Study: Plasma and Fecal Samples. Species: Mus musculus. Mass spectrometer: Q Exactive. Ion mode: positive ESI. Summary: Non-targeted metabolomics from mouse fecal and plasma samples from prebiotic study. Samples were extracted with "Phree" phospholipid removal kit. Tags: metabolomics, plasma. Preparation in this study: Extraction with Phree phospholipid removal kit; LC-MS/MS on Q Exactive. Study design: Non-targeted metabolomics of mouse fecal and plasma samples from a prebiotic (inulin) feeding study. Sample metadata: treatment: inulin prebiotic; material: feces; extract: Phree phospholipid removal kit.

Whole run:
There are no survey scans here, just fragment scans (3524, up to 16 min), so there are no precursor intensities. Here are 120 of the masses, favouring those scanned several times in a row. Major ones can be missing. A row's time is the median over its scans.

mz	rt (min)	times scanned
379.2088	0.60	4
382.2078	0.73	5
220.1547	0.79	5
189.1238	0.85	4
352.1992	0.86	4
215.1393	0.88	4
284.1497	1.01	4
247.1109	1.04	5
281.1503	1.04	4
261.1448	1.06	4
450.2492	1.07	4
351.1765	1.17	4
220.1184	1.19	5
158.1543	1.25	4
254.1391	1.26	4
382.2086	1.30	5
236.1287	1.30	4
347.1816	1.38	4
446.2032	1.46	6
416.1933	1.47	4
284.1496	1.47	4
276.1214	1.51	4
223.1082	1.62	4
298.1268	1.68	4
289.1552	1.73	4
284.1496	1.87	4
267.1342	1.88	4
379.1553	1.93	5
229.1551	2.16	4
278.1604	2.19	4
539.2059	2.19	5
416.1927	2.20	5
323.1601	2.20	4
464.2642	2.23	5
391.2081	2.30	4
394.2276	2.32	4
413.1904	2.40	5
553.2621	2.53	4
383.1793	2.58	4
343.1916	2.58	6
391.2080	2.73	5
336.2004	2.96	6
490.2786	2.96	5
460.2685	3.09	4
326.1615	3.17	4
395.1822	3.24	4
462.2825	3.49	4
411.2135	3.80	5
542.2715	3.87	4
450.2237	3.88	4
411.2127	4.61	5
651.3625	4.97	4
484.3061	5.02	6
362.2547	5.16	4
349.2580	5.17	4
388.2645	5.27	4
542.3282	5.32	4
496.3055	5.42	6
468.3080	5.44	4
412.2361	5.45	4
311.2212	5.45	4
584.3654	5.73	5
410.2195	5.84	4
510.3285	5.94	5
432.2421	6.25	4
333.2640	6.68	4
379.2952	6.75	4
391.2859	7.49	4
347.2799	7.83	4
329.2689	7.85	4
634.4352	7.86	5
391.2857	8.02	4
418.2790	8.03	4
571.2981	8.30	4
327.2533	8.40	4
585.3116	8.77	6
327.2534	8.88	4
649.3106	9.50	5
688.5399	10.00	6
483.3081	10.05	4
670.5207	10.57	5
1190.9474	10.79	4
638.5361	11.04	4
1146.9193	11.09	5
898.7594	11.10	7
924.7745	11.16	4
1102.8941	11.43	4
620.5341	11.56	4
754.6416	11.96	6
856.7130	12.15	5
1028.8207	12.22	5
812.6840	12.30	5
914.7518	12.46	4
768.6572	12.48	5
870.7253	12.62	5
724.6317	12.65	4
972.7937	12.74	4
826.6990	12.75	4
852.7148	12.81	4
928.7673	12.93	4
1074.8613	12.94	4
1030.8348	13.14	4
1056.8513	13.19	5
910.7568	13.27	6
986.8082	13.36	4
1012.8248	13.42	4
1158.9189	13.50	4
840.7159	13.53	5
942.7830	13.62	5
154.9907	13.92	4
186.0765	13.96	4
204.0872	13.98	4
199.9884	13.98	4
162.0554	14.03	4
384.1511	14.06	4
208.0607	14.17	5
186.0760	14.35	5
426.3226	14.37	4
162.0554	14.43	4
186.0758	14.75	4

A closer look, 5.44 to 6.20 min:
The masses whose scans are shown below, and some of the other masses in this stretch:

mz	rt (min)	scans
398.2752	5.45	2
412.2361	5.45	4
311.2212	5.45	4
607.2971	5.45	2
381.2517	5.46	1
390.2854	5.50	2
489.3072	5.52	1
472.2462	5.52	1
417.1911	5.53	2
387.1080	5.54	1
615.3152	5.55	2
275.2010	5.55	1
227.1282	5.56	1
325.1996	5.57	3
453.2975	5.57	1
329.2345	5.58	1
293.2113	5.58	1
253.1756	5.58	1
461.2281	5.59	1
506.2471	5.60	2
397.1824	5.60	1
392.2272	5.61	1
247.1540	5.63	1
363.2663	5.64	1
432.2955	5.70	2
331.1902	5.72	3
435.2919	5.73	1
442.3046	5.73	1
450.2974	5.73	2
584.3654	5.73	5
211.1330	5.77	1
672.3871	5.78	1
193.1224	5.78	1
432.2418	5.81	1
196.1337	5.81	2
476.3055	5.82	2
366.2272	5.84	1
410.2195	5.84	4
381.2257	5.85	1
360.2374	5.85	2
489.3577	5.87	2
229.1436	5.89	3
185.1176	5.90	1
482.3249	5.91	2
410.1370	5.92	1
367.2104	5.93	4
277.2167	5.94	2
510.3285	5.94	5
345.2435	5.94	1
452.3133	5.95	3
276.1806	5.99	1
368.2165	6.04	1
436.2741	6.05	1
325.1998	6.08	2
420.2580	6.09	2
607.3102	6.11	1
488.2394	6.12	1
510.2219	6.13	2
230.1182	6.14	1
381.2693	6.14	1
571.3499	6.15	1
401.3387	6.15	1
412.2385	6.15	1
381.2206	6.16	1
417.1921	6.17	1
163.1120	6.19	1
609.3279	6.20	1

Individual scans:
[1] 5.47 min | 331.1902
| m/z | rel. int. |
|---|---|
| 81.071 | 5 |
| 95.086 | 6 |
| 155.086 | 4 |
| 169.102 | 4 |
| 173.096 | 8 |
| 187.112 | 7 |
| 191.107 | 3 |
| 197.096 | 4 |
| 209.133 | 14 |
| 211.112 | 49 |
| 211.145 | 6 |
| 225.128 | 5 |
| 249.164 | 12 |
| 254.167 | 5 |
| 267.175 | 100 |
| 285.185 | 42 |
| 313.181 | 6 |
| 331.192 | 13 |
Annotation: Tentatively 15-Hydroxy-7-oxodehydroabietic acid, CC(C)(O)c1ccc2c(c1)C(=O)CC1C(C)(C(=O)O)CCCC21C or a related isomer (C20H26O4, [M+H]+). Estimated probability 0.67. Likely class: Prenol lipids.
Possible structures for C20H26O4 [M+H]+ (probability):
15-Hydroxy-7-oxodehydroabietic acid, CC(C)(O)c1ccc2c(c1)C(=O)CC1C(C)(C(=O)O)CCCC21C, p=24%
C=C(CO)c1ccc2c(c1)C(O)CC1C(C)(C(=O)O)CCCC21C, p=12%
none of these, p=64%
Assigned peaks:
81.071 C6H9+
95.086 C7H11+
155.086 C12H11+
173.096 C12H13O+
187.112 C13H15O+
197.096 C14H13O+
209.133 C16H17+
211.112 C15H15O+
225.128 C16H17O+
249.164 C19H21+
267.175 C19H23O+ loss of CH2O2 + H2O
285.185 C19H25O2+ loss of CH2O2
313.181 C20H25O3+ loss of H2O
331.192 C20H27O4+ (precursor)

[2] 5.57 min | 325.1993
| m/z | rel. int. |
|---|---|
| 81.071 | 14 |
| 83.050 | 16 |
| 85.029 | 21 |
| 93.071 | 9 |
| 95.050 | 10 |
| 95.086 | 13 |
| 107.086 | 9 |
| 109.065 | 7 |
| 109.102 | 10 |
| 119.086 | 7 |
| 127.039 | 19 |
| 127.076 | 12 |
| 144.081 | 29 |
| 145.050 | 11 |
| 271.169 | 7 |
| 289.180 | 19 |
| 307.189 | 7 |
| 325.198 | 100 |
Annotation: Losses from the precursor: H2O to 307.189. Low-mass fragments fit 144.081 C10H10N+, 119.086 C9H11+, 109.102 C8H13+, 109.065 C7H9O+, 107.086 C8H11+, 95.086 C7H11+, 95.050 C6H7O+, 93.071 C7H9+, 85.029 C4H5O2+, 83.050 C5H7O+, 81.071 C6H9+.

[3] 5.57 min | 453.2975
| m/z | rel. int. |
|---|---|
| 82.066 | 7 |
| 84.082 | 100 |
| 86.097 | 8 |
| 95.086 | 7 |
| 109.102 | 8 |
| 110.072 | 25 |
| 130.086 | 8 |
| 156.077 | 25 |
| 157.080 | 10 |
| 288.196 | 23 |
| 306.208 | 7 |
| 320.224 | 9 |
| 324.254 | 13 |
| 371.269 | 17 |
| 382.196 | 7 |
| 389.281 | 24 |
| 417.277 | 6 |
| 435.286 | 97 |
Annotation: Ranked ion formulas (unconfirmed): C25H37N6O2+ 0.15. Losses from the precursor: H2O to 435.286, CH2O2 + H2O to 389.281, C5H7NO3 to 324.254. Low-mass fragments fit 156.077 C6H10N3O2+, 109.102 C8H13+, 95.086 C7H11+, 86.097 C5H12N+, 84.082 C5H10N+, 82.066 C5H8N+. Commonly read as 84.082 (lysine or pipecolate immonium), though other structures fit.

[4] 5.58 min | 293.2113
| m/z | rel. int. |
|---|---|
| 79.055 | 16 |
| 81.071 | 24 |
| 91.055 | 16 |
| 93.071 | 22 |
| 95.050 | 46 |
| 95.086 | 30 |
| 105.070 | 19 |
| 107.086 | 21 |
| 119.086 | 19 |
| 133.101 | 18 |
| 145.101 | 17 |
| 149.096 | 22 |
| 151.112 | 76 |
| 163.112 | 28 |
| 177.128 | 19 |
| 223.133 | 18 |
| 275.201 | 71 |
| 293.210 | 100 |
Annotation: Composition C18H29O3+; not identified further. Estimated probability 1.00.
Assigned peaks:
79.055 C6H7+
81.071 C6H9+
91.055 C7H7+
93.071 C7H9+
95.050 C6H7O+
95.086 C7H11+
105.070 C8H9+
107.086 C8H11+
119.086 C9H11+
133.101 C10H13+
145.101 C11H13+
149.096 C10H13O+
151.112 C10H15O+
163.112 C11H15O+
177.128 C12H17O+
223.133 C13H19O3+ loss of C5H10
275.201 C18H27O2+ loss of H2O
293.210 C18H29O3+ (precursor)

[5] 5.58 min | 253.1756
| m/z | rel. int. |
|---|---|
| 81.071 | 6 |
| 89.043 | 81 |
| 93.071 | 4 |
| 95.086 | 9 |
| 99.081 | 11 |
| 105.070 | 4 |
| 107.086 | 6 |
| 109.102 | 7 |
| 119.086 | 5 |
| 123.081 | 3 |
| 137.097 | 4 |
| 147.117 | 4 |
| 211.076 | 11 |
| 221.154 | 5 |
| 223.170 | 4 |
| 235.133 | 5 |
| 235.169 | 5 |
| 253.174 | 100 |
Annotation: Low-mass fragments fit 119.086 C9H11+, 109.102 C8H13+, 107.086 C8H11+, 95.086 C7H11+, 81.071 C6H9+.

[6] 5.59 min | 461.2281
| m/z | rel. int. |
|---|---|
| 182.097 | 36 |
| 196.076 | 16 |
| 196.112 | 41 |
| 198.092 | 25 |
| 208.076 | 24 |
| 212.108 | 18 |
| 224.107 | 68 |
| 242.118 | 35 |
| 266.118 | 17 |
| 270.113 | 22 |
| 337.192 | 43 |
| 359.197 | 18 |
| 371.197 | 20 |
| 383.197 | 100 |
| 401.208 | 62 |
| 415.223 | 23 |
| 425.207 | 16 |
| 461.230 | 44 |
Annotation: C24H33N2O7+; most likely C24H32N2O7 as [M+H]+. No structure assigned. Estimated probability 0.78.
Assigned peaks:
182.097 C13H12N+
196.076 C13H10NO+
196.112 C14H14N+
198.092 C13H12NO+
208.076 C14H10NO+
212.108 C14H14NO+
224.107 C15H14NO+
242.118 C15H16NO2+
266.118 C17H16NO2+
270.113 C16H16NO3+
337.192 C21H25N2O2+
359.197 C20H27N2O4+
371.197 C21H27N2O4+ loss of C3H6O3
383.197 C22H27N2O4+ loss of C2H6O3
401.208 C22H29N2O5+ loss of C2H4O2
415.223 C23H31N2O5+ loss of CH2O2
425.207 C24H29N2O5+ loss of 2 H2O
461.230 C24H33N2O7+ (precursor)

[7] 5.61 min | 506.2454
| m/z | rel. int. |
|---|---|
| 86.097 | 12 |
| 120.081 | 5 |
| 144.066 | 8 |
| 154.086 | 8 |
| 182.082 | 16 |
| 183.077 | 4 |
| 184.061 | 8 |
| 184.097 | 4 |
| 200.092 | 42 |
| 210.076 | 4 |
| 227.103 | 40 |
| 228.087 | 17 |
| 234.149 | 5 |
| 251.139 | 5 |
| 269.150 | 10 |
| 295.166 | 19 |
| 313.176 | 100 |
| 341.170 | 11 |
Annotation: Low-mass fragments fit 144.066 C6H10NO3+, 86.097 C5H12N+.

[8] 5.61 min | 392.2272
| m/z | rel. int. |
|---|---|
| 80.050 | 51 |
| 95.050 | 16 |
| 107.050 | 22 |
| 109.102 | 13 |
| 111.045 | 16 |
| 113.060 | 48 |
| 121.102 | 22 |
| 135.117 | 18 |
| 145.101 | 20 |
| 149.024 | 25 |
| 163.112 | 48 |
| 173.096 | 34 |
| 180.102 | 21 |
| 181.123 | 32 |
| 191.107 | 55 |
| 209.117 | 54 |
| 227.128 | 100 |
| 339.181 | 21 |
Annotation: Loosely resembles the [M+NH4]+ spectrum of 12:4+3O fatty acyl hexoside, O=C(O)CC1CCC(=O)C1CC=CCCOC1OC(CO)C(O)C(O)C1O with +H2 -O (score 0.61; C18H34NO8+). Ranked ion formulas (unconfirmed): C18H34NO8+ 0.58. The first would be C18H30O8 as [M+NH4]+. If C18H34NO8+: peaks explained: 339.181 C18H27O6+, 227.128 C12H19O4+, 209.117 C12H17O3+, 191.107 C12H15O2+, 181.123 C11H17O2+, 180.102 C10H14NO2+, 173.096 C12H13O+, 163.112 C11H15O+, 149.024 C8H5O3+, 145.101 C11H13+, 135.117 C10H15+, 121.102 C9H13+, 113.060 C6H9O2+, 111.045 C6H7O2+, 109.102 C8H13+, 107.050 C7H7O+, 95.050 C6H7O+.

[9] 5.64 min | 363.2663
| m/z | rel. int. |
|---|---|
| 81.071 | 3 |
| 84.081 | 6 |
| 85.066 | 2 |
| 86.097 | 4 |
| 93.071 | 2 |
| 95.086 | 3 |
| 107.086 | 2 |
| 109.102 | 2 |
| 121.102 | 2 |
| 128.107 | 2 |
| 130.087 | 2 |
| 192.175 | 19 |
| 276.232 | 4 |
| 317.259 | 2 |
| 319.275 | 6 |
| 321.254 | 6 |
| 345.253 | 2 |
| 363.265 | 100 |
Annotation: Ion formula probably C21H35N2O3+. Estimated probability 0.76.
Assigned peaks:
81.071 C6H9+
84.081 C5H10N+
85.066 C5H9O+
86.097 C5H12N+
93.071 C7H9+
95.086 C7H11+
107.086 C8H11+
109.102 C8H13+
121.102 C9H13+
128.107 C7H14NO+
130.087 C6H12NO2+
192.175 C13H22N+
276.232 C18H30NO+ loss of C3H5NO2
317.259 C20H33N2O+ loss of CH2O2
319.275 C20H35N2O+ loss of CO2
321.254 C19H33N2O2+ loss of C2H2O
345.253 C21H33N2O2+ loss of H2O
363.265 C21H35N2O3+ (precursor)

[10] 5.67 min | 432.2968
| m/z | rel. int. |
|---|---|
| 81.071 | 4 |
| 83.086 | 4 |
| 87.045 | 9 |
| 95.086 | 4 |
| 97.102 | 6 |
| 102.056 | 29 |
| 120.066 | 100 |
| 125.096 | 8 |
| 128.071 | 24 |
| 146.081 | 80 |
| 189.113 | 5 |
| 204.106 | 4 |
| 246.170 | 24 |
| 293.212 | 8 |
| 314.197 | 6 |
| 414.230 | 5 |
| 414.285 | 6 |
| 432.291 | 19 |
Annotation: C22H42NO7+; most likely C22H41NO7 as [M+H]+. No structure assigned. Estimated probability 0.92.
Assigned peaks:
81.071 C6H9+
83.086 C6H11+
87.045 C4H7O2+
97.102 C7H13+
102.056 C4H8NO2+
120.066 C4H10NO3+
125.096 C8H13O+
128.071 C6H10NO2+
146.081 C6H12NO3+
189.113 C9H17O4+
246.170 C12H24NO4+
314.197 C16H28NO5+
414.285 C22H40NO6+ loss of H2O

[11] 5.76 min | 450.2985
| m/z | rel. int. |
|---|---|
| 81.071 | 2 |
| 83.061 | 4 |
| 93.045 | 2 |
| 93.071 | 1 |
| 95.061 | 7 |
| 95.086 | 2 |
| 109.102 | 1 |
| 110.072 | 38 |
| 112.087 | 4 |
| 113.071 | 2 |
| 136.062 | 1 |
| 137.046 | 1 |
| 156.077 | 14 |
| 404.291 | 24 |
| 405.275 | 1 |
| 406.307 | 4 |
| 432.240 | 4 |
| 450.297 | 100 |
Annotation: C24H40N3O5+; most likely C24H39N3O5 as [M+H]+. No structure assigned. Estimated probability 0.75. Likely class: Carboxylic acids and derivatives.
Assigned peaks:
81.071 C6H9+
83.061 C4H7N2+
93.045 C5H5N2+
95.061 C5H7N2+
95.086 C7H11+
110.072 C5H8N3+
112.087 C5H10N3+
113.071 C5H9N2O+
156.077 C6H10N3O2+
404.291 C23H38N3O3+ loss of CH2O2
406.307 C23H40N3O3+ loss of CO2
450.297 C24H40N3O5+ (precursor)

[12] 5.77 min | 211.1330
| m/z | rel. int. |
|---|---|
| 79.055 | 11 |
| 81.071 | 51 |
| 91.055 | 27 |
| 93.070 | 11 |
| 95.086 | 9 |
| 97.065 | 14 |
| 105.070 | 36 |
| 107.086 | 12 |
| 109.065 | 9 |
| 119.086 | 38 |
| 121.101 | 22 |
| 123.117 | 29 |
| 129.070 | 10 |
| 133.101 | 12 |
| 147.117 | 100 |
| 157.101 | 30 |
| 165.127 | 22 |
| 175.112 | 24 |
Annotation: Tentatively the lipid FA 12:2;O2 (C12H20O4, [M+H-H2O]+). Estimated probability 0.50.
Assigned peaks:
79.055 C6H7+
81.071 C6H9+
91.055 C7H7+
93.070 C7H9+
95.086 C7H11+
97.065 C6H9O+
105.070 C8H9+
107.086 C8H11+
109.065 C7H9O+
119.086 C9H11+ loss of C3H8O3
121.101 C9H13+ loss of C3H6O3
123.117 C9H15+ loss of C3H4O3
129.070 C10H9+
133.101 C10H13+ loss of C2H6O3
147.117 C11H15+ loss of CH2O2 + H2O
157.101 C12H13+ loss of 3 H2O
165.127 C11H17O+ loss of CH2O2
175.112 C12H15O+ loss of 2 H2O

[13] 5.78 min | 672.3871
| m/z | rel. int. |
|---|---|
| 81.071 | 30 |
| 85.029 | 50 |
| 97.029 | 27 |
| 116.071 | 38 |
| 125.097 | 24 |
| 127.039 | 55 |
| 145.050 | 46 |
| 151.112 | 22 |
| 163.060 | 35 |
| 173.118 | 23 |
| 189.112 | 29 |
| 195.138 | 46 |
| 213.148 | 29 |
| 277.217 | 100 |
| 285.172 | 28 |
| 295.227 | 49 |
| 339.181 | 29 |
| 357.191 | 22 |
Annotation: Ranked ion formulas (unconfirmed): C34H59NO10P+ 0.23. Low-mass fragments fit 127.039 C6H7O3+, 125.097 C8H13O+, 116.071 C5H10NO2+, 97.029 C5H5O2+, 85.029 C4H5O2+, 81.071 C6H9+.

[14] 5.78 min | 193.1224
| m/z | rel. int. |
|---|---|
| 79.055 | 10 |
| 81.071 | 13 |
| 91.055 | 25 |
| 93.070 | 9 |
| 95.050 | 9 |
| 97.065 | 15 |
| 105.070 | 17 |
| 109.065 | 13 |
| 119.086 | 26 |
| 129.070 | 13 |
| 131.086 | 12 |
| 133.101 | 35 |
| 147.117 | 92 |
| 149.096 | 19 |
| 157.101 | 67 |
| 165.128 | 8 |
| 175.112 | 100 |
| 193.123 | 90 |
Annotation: Appears at about the same time as scan 12, and together they fit one molecule, C12H20O4, as [M+H-H2O]+ there and [M+H-2H2O]+ here. So this ion is probably C12H17O2+.
Assigned peaks:
79.055 C6H7+
81.071 C6H9+
91.055 C7H7+
93.070 C7H9+
95.050 C6H7O+ loss of C6H10O
97.065 C6H9O+ loss of C6H8O
105.070 C8H9+ loss of C4H8O2
109.065 C7H9O+ loss of C5H8O
119.086 C9H11+ loss of C3H6O2
129.070 C10H9+
131.086 C10H11+ loss of C2H6O2
133.101 C10H13+ loss of C2H4O2
147.117 C11H15+ loss of CH2O2
149.096 C10H13O+ loss of C2H4O
157.101 C12H13+ loss of 2 H2O
165.128 C11H17O+ loss of CO
175.112 C12H15O+ loss of H2O
193.123 C12H17O2+ (precursor)

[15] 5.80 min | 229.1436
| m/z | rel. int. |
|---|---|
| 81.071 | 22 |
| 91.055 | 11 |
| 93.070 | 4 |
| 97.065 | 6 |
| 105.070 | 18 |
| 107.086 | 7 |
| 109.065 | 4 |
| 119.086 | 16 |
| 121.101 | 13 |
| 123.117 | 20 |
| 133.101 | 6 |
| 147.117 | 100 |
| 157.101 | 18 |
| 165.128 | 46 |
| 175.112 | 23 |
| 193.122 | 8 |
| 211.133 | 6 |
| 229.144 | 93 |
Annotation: Level 3: C12H20O4 | [M+H]+ | FA 12:2;O2 or isomer. Only the carbons, unsaturation and extra oxygens of the chain are known.
Assigned peaks:
81.071 C6H9+
91.055 C7H7+
93.070 C7H9+
97.065 C6H9O+
105.070 C8H9+
107.086 C8H11+
109.065 C7H9O+
119.086 C9H11+
121.101 C9H13+
123.117 C9H15+
133.101 C10H13+
147.117 C11H15+
157.101 C12H13+
165.128 C11H17O+ loss of CH2O2 + H2O
175.112 C12H15O+ loss of 3 H2O
193.122 C12H17O2+ loss of 2 H2O
229.144 C12H21O4+ (precursor)

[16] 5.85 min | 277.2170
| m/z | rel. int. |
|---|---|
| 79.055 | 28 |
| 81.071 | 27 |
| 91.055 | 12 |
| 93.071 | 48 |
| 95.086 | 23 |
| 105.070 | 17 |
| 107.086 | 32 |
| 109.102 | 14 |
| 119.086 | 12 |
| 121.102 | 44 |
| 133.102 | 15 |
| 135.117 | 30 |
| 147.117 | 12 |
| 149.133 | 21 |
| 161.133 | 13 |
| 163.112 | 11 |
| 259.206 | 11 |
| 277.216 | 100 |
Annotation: Composition C18H29O2+; not identified further. Estimated probability 1.00.
Assigned peaks:
79.055 C6H7+
81.071 C6H9+
91.055 C7H7+
93.071 C7H9+
95.086 C7H11+
105.070 C8H9+
107.086 C8H11+
109.102 C8H13+
119.086 C9H11+
121.102 C9H13+
133.102 C10H13+
135.117 C10H15+
147.117 C11H15+
149.133 C11H17+
161.133 C12H17+
163.112 C11H15O+
259.206 C18H27O+ loss of H2O
277.216 C18H29O2+ (precursor)

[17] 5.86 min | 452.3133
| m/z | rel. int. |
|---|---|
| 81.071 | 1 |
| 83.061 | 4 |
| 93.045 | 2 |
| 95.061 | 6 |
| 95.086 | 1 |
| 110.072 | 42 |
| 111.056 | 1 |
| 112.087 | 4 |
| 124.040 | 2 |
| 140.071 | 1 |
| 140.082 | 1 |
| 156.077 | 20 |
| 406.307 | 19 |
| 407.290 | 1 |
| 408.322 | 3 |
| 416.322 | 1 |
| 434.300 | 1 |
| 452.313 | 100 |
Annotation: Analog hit: FA 14:1 amide of histidine | [M+H]+ | delta +88.0524 | +C4H8O2. That gives C24H41N3O5 ([M+H]+). The scaffold is a hypothesis.
Assigned peaks:
83.061 C4H7N2+
93.045 C5H5N2+
95.061 C5H7N2+
95.086 C7H11+
110.072 C5H8N3+
156.077 C6H10N3O2+
406.307 C23H40N3O3+ loss of CH2O2
434.300 C24H40N3O4+ loss of H2O
452.313 C24H42N3O5+ (precursor)

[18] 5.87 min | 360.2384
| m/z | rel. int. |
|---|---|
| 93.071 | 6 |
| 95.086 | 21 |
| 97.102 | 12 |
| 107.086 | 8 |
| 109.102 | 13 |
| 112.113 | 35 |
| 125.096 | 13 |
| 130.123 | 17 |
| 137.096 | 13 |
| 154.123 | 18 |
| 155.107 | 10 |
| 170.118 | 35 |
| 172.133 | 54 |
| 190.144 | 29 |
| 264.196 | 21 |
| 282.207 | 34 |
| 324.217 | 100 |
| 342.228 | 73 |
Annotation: C18H34NO6+; most likely C18H33NO6 as [M+H]+. No structure assigned. Estimated probability 0.98.
Assigned peaks:
93.071 C7H9+
95.086 C7H11+
97.102 C7H13+
107.086 C8H11+
109.102 C8H13+
112.113 C7H14N+
125.096 C8H13O+
130.123 C7H16NO+
137.096 C9H13O+
154.123 C9H16NO+
155.107 C9H15O2+
170.118 C9H16NO2+
172.133 C9H18NO2+
190.144 C9H20NO3+
264.196 C16H26NO2+
282.207 C16H28NO3+ loss of C2H6O3
324.217 C18H30NO4+ loss of 2 H2O
342.228 C18H32NO5+ loss of H2O

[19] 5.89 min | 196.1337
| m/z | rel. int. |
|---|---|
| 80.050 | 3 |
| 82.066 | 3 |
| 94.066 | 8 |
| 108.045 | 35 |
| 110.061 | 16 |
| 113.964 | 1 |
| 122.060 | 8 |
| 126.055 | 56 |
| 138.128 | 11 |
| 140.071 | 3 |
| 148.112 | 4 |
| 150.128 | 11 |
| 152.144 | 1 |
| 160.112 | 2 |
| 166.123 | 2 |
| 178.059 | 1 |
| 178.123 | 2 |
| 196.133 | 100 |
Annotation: Composition C11H18NO2+; not identified further. Estimated probability 1.00.
Assigned peaks:
80.050 C5H6N+
82.066 C5H8N+
94.066 C6H8N+
108.045 C6H6NO+ loss of C5H12O
110.061 C6H8NO+ loss of C5H10O
122.060 C7H8NO+ loss of C4H10O
126.055 C6H8NO2+ loss of C5H10
138.128 C9H16N+ loss of C2H2O2
140.071 C7H10NO2+ loss of C4H8
148.112 C10H14N+ loss of CH4O2
150.128 C10H16N+ loss of CH2O2
178.123 C11H16NO+ loss of H2O
196.133 C11H18NO2+ (precursor)

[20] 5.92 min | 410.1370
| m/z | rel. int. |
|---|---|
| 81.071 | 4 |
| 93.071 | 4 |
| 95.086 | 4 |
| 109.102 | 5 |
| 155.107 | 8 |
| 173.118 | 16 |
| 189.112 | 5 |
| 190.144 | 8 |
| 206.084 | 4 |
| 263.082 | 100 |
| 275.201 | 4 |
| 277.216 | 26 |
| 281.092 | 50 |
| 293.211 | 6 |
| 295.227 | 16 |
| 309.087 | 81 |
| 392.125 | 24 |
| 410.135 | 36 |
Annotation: C21H20N3O6+; most likely C21H19N3O6 as [M+H]+. No structure assigned. Estimated probability 0.77.
Possible structures for C21H19N3O6 [M+H]+ (probability):
CC(O)C(NC(=O)c1cc2c([nH]c3ccccc32)c(-c2ccc(CO)o2)n1)C(=O)O (in silico), p=15%
none of these, p=85%
Assigned peaks:
93.071 C7H9+
95.086 C7H11+
109.102 C8H13+
263.082 C16H11N2O2+
281.092 C16H13N2O3+
309.087 C17H13N2O4+
392.125 C21H18N3O5+ loss of H2O
410.135 C21H20N3O6+ (precursor)

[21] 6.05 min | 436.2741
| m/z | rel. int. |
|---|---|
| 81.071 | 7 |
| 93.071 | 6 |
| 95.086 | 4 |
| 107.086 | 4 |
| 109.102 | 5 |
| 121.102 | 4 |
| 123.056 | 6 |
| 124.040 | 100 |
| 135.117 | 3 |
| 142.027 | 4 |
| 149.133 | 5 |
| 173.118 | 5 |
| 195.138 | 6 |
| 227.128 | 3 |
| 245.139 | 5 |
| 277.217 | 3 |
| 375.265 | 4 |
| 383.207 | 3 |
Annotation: Ranked ion formulas (unconfirmed): C21H42NO6S+ 0.27. Low-mass fragments fit 124.040 C6H6NO2+, 123.056 C6H7N2O+, 109.102 C8H13+, 93.071 C7H9+, 81.071 C6H9+.

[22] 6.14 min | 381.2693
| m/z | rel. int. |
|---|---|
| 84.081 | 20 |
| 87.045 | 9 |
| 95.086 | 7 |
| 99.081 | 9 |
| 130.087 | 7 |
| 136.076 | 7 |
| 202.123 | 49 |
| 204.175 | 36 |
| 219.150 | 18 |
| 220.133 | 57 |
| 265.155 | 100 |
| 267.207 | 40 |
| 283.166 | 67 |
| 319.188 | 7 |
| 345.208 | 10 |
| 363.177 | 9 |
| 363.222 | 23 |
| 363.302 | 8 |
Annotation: Low-mass fragments fit 136.076 C8H10NO+, 130.087 C6H12NO2+, 99.081 C6H11O+, 95.086 C7H11+, 87.045 C4H7O2+, 84.081 C5H10N+. Commonly read as 84.081 (lysine or pipecolate immonium), though other structures fit.

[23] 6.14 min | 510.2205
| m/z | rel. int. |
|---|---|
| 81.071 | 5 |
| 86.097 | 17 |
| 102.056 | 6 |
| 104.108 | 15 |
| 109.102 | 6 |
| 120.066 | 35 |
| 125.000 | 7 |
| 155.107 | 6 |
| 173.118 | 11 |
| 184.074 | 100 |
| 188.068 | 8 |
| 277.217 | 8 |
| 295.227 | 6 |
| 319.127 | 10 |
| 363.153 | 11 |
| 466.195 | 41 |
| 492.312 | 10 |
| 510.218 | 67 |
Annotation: Low-mass fragments fit 173.118 C9H17O3+, 155.107 C9H15O2+, 120.066 C4H10NO3+, 109.102 C8H13+, 104.108 C5H14NO+, 102.056 C4H8NO2+, 86.097 C5H12N+, 81.071 C6H9+.

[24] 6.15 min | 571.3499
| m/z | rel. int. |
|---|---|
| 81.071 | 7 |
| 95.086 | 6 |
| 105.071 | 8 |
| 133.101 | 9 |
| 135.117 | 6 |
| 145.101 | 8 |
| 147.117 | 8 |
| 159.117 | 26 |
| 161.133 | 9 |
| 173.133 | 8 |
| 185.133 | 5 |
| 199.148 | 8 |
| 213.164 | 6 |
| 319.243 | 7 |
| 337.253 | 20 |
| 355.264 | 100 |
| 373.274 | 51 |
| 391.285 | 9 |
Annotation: C30H51O10+; most likely C30H50O10 as [M+H]+. No structure assigned. Much of the strong signal is not assigned to this ion.

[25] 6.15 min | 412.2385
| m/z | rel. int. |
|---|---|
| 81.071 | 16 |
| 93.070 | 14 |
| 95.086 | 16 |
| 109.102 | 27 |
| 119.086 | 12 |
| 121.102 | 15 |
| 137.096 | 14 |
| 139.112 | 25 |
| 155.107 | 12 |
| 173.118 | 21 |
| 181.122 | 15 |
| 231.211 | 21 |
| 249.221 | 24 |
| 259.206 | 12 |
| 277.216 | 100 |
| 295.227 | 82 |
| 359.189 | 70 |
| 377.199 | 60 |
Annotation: C18H38NO7S+; most likely C18H34O7S as [M+NH4]+. No structure assigned. Estimated probability 0.88.
Assigned peaks:
81.071 C6H9+
93.070 C7H9+
95.086 C7H11+
109.102 C8H13+
119.086 C9H11+
121.102 C9H13+
137.096 C9H13O+
139.112 C9H15O+
155.107 C9H15O2+
173.118 C9H17O3+
181.122 C11H17O2+
231.211 C17H27+
249.221 C17H29O+
359.189 C18H31O5S+ loss of 2 H2O + NH3
377.199 C18H33O6S+ loss of H2O + NH3

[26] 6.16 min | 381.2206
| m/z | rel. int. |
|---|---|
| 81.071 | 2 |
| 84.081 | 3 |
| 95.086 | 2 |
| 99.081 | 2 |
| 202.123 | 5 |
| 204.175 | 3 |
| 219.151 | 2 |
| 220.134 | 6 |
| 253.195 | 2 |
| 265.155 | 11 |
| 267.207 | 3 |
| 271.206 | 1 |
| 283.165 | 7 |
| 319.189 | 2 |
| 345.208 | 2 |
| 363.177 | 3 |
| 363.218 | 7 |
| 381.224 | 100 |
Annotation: Low-mass fragments fit 99.081 C6H11O+, 95.086 C7H11+, 84.081 C5H10N+, 81.071 C6H9+. Commonly read as 84.081 (lysine or pipecolate immonium), though other structures fit.

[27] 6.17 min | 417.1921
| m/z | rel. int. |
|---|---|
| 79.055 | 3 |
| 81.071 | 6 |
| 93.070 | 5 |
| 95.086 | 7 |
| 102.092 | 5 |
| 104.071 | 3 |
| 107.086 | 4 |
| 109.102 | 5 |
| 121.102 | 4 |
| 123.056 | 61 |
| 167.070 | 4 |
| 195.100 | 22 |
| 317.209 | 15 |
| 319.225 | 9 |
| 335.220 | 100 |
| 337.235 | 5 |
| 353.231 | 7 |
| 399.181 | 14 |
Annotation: C18H34NaO7S+; most likely C18H34O7S as [M+Na]+. No structure assigned. This ion alone may not settle the call. Estimated probability 0.82.
Assigned peaks:
81.071 C6H9+
93.070 C7H9+
95.086 C7H11+
109.102 C8H13+
121.102 C9H13+
195.100 C9H16NaO3+
319.225 C18H32NaO3+ loss of H2O4S
335.220 C18H32NaO4+ loss of H2O3S
337.235 C18H34NaO4+ loss of SO3
353.231 C18H34NaO5+ loss of O2S
399.181 C18H32NaO6S+ loss of H2O

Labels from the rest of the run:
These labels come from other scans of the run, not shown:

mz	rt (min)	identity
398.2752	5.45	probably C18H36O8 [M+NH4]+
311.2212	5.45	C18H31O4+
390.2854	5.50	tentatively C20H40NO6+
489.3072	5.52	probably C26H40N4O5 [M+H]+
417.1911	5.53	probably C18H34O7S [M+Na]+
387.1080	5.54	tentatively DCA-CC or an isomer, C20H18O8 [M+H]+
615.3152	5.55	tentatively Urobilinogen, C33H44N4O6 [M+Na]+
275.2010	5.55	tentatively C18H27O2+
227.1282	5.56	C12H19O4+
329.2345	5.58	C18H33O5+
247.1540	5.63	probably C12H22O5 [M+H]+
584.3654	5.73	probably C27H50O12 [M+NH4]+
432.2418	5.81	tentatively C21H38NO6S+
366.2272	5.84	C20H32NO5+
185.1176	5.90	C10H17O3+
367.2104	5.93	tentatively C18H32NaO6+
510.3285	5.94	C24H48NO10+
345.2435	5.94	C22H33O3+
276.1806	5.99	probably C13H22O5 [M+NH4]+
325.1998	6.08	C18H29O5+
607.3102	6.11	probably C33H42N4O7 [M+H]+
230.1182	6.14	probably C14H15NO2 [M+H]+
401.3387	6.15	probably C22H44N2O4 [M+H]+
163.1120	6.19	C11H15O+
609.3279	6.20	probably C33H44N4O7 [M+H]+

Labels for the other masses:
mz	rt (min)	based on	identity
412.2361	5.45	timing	probably [M+NH4]+ of the molecule that gives 417.1911 (C18H34O7S)
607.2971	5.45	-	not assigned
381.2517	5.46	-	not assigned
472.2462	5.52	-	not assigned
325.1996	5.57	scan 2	not assigned
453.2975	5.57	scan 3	not assigned
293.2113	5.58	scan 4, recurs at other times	C18H29O3+ (perhaps background, or a peak's tail)
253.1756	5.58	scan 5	not assigned
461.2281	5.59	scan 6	probably C24H32N2O7 [M+H]+
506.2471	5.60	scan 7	not assigned
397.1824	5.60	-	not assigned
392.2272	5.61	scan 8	not assigned
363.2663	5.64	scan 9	tentatively C21H35N2O3+
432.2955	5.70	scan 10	probably C22H41NO7 [M+H]+
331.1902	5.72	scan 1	tentatively 15-Hydroxy-7-oxodehydroabietic acid or an isomer, C20H26O4 [M+H]+
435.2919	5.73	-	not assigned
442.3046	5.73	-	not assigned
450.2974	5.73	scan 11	probably C24H39N3O5 [M+H]+
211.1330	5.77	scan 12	tentatively FA 12:2;O2, C12H20O4 [M+H-H2O]+
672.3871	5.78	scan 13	not assigned
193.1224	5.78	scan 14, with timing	probably [M+H-2H2O]+ of the molecule that gives 211.1330 (tentatively FA 12:2;O2)
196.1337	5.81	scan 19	C11H18NO2+
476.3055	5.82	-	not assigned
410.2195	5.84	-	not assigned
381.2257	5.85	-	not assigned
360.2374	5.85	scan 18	probably C18H33NO6 [M+H]+
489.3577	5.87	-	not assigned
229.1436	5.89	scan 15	tentatively FA 12:2;O2 or an isomer, C12H20O4 [M+H]+
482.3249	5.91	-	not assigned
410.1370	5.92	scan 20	probably C21H19N3O6 [M+H]+
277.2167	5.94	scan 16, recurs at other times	C18H29O2+ (perhaps background, or a peak's tail)
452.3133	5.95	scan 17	probably C24H41N3O5 [M+H]+
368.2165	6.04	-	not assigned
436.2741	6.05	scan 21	not assigned
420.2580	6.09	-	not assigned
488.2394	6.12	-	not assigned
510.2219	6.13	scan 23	not assigned
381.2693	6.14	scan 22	not assigned
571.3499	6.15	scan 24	probably C30H50O10 [M+H]+ (the spectrum may be mixed)
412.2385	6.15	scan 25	probably C18H34O7S [M+NH4]+
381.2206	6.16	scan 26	not assigned
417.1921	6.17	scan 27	probably C18H34O7S [M+Na]+

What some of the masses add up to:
- At 5.53 min, 2 masses probably come from one molecule, C18H34O7S: 417.1911 [M+Na]+ and 412.2361 [M+NH4]+.
- At 5.77 min, 2 masses probably come from one molecule, tentatively FA 12:2;O2 (C12H20O4): 211.1330 [M+H-H2O]+ and 193.1224 [M+H-2H2O]+.